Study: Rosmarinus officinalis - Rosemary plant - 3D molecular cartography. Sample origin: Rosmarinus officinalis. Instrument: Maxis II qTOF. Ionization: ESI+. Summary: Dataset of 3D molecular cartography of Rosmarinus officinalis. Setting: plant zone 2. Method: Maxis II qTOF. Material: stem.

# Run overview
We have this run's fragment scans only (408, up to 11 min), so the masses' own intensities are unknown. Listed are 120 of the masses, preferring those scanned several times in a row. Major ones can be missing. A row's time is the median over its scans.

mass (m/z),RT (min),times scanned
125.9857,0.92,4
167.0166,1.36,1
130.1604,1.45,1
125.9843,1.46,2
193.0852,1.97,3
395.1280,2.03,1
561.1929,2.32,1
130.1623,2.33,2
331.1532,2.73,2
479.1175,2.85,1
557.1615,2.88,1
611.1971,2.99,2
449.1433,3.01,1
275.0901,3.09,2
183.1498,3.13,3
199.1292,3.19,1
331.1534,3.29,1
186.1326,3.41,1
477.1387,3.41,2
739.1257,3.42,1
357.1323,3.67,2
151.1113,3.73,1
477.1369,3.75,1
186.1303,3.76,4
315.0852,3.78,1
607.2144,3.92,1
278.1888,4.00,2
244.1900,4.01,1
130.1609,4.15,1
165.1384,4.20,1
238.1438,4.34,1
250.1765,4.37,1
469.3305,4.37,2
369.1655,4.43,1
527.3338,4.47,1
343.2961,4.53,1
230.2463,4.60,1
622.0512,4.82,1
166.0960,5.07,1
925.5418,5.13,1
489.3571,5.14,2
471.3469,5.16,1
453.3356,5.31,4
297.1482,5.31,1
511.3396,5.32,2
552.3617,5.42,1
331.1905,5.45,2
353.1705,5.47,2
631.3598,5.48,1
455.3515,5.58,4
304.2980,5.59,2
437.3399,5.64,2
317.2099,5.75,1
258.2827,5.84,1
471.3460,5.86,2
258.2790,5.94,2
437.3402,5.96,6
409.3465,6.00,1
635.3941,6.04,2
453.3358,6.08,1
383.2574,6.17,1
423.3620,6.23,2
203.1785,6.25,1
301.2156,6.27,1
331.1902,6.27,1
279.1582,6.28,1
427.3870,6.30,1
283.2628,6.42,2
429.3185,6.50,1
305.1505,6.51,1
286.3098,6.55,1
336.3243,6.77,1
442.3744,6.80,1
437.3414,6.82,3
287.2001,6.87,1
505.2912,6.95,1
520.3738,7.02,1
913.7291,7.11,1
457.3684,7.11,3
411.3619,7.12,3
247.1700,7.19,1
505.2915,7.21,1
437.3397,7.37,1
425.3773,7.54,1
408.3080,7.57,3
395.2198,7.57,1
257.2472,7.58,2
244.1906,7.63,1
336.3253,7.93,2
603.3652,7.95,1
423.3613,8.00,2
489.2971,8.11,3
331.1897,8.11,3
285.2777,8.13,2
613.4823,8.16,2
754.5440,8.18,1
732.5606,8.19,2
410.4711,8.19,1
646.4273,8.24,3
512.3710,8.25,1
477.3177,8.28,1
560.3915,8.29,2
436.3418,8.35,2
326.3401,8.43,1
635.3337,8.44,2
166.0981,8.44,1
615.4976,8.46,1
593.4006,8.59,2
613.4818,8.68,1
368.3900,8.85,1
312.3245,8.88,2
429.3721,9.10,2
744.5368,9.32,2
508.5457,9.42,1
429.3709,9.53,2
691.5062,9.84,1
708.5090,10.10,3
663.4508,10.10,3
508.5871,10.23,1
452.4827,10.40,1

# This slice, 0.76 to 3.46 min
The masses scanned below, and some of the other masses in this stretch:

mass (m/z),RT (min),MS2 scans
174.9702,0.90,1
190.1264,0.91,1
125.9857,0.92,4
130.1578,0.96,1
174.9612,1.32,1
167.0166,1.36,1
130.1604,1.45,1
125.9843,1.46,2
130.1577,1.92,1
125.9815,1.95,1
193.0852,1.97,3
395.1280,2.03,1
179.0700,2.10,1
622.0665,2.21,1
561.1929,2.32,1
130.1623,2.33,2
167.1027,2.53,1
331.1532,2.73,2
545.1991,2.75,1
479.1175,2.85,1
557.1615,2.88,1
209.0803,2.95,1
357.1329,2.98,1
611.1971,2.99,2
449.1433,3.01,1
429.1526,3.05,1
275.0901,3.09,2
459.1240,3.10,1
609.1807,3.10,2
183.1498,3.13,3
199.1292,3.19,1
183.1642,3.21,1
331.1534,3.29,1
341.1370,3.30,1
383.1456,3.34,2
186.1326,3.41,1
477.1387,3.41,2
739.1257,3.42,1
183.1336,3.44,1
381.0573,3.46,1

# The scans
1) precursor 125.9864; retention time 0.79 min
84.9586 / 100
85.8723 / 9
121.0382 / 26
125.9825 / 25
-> Reads as calcium adduct ion (CaC3H4NO2+). A better scan would help confirm this.

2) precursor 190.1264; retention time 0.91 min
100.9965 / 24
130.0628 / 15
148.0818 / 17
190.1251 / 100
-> Best ion formula, uncertain: C9H20NOS+.

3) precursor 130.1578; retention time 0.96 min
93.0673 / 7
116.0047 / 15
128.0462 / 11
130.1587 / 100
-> Best ion formula, uncertain: C8H20N+. A better scan would help confirm this.

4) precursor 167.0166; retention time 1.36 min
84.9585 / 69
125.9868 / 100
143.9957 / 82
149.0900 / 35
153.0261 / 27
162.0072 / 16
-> Reads as manganese adduct ion (MnC6H10NO+).

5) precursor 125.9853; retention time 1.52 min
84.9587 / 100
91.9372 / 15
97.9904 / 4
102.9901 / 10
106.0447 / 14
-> Reads as calcium adduct ion (CaC3H4NO2+). A better scan would help confirm this.

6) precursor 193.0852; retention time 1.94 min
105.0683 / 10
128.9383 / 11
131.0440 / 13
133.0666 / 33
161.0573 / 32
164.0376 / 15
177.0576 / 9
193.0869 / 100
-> The ion is C11H13O3+. A better scan would help confirm this. Much of the strong signal is not assigned to this ion.

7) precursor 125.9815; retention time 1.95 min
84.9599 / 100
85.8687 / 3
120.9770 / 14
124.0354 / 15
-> Likely inorganic or metal-containing ion.

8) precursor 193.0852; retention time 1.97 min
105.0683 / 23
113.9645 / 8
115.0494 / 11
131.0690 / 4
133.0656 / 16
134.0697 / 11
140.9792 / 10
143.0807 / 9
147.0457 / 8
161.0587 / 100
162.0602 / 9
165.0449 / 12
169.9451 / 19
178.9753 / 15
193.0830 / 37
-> The ion is C11H13O3+. A better scan would help confirm this.

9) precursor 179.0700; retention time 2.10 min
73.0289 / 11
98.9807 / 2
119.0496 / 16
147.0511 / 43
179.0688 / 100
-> Fragments: 119.0496 C8H7O+, 73.0289 C3H5O2+. C10H11O3+; most likely C10H10O3 as [M+H]+. No structure assigned.

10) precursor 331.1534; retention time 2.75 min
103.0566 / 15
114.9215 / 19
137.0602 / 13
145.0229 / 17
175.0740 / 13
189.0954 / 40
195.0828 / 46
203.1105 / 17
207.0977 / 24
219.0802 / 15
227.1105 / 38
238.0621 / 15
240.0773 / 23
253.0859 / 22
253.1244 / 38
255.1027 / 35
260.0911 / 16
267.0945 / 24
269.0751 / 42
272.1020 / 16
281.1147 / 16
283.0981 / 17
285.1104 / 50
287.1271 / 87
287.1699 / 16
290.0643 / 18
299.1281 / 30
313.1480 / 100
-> Peaks explained: 287.1271 C17H19O4+, 285.1104 C17H17O4+. C19H23O5+; most likely C19H22O5 as [M+H]+. No structure assigned. Much of the strong signal is not assigned to this ion.

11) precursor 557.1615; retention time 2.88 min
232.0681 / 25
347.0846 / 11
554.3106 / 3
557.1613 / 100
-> Best ion formula, uncertain: C23H20F3N10O4+. A better scan would help confirm this.
Ranked candidates for C23H19F3N10O4 [M+H]+:
- Cc1noc(Cn2c(=O)c3c(ncn3C(C)C(=O)Nc3cccc(-c4cnc(C(F)(F)F)nc4)n3)n(C)c2=O)n1: 0.27
- none of these: 0.73

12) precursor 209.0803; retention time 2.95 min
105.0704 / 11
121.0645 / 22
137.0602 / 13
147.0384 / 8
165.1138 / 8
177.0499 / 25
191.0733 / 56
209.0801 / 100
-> Peaks explained: 137.0602 C8H9O2+, 121.0645 C8H9O+, 105.0704 C8H9+. C11H13O4+; most likely C11H12O4 as [M+H]+. No structure assigned.

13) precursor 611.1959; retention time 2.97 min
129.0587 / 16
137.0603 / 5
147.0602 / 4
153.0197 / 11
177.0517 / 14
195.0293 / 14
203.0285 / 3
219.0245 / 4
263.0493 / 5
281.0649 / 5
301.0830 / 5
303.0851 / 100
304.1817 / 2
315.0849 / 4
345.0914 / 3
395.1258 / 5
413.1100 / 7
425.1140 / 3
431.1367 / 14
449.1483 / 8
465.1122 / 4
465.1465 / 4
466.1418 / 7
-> Fragment formulas: 431.1367 C15H27O14+, 303.0851 C16H15O6+, 195.0293 C9H7O5+. Tentatively Hesperidin, COc1ccc(C2CC(=O)c3c(O)cc(OC4OC(COC5OC(C)C(O)C(O)C5O)C(O)C(O)C4O)cc3O2)cc1O or a related isomer (C28H34O15, [M+H]+).

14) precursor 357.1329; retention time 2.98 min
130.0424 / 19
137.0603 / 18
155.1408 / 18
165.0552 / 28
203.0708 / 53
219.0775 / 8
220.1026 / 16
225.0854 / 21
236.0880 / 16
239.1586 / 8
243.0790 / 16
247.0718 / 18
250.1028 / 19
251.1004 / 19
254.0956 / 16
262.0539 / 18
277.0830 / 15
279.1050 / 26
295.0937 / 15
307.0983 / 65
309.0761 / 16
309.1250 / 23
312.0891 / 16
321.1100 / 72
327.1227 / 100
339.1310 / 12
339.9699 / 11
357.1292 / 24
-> Fragments: 327.1227 C19H19O5+, 321.1100 C20H17O4+, 307.0983 C19H15O4+. C20H21O6+; most likely C20H20O6 as [M+H]+. No structure assigned.

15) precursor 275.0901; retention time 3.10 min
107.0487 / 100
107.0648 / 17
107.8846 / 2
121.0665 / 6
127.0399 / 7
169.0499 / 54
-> Formula candidates: C15H15O5+, score 0.55. Top candidate: [M+H]+ of C15H14O5. If C15H15O5+: fragments: 169.0499 C8H9O4+, 127.0399 C6H7O3+, 107.0487 C7H7O+.

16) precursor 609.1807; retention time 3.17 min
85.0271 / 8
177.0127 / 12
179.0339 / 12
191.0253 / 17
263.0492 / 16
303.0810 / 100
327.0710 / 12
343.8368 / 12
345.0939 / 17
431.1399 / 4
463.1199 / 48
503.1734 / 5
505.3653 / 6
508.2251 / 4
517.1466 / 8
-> Best ion formula, uncertain: C28H33O15+.

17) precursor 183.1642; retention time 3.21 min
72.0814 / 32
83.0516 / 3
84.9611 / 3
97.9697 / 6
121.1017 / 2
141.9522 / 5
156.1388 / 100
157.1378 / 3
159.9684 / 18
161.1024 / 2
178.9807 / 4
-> Small ions: 156.1388 C9H18NO+.

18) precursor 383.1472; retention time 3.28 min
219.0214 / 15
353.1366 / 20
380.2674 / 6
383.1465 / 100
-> Best ion formula, uncertain: C20H24NaO6+.

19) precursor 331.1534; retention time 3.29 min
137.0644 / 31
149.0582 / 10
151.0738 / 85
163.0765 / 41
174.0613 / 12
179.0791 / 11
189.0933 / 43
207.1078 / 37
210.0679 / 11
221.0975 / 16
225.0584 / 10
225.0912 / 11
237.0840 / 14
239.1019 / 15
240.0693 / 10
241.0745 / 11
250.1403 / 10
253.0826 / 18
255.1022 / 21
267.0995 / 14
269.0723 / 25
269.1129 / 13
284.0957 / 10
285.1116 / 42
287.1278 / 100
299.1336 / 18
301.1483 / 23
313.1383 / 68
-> Peaks explained: 287.1278 C17H19O4+, 285.1116 C17H17O4+, 255.1022 C16H15O3+. Tentatively Tetrahydrosappanone A Trimethyl Ether, COc1ccc2c(c1)OCC(Cc1ccc(OC)c(OC)c1)C2O or a related isomer (C19H22O5, [M+H]+). Much of the strong signal is not assigned to this ion.

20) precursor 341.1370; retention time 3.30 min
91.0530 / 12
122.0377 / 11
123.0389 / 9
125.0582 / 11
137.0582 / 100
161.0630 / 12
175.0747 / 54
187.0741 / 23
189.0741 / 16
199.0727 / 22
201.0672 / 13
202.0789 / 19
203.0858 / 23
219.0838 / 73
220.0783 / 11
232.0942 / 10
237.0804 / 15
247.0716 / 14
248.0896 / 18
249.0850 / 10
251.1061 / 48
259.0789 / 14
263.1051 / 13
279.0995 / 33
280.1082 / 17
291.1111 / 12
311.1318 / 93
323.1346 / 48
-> Peaks explained: 251.1061 C17H15O2+, 175.0747 C11H11O2+, 137.0582 C8H9O2+. The ion is C20H21O5+.

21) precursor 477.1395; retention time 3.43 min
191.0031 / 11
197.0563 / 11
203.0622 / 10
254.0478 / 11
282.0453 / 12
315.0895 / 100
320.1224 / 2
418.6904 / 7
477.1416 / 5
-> Best ion formula, uncertain: C23H25O11+. A better scan would help confirm this.

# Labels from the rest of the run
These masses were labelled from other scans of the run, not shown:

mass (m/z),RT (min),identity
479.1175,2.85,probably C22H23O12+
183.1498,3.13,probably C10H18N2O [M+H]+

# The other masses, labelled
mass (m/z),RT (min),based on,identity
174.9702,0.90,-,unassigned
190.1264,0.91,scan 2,tentatively C9H20NOS+
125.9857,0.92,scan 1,probably a calcium adduct ion
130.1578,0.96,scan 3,tentatively C8H20N+
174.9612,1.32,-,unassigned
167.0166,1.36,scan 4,probably a manganese adduct ion
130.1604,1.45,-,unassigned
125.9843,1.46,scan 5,probably a calcium adduct ion
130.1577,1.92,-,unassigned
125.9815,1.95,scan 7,probably an inorganic or metal-containing ion
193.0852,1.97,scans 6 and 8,probably C11H13O3+ (the spectrum may be mixed)
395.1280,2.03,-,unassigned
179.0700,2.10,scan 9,probably C10H10O3 [M+H]+
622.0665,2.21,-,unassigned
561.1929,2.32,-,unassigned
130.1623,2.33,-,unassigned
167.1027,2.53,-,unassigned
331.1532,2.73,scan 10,probably C19H22O5 [M+H]+ (the spectrum may be mixed)
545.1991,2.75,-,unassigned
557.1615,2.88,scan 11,tentatively C23H20F3N10O4+
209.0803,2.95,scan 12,probably C11H12O4 [M+H]+
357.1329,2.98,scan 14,probably C20H20O6 [M+H]+
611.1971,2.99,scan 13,"tentatively Hesperidin or an isomer, C28H34O15 [M+H]+"
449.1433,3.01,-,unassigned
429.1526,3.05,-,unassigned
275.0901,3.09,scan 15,unassigned
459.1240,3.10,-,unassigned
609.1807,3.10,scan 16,tentatively C28H33O15+
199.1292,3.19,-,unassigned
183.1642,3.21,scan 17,unassigned
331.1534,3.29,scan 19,"tentatively Tetrahydrosappanone A Trimethyl Ether or an isomer, C19H22O5 [M+H]+ (the spectrum may be mixed)"
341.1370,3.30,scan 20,probably C20H21O5+
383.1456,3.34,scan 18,tentatively C20H24NaO6+
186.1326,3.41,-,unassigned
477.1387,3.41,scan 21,tentatively C23H25O11+
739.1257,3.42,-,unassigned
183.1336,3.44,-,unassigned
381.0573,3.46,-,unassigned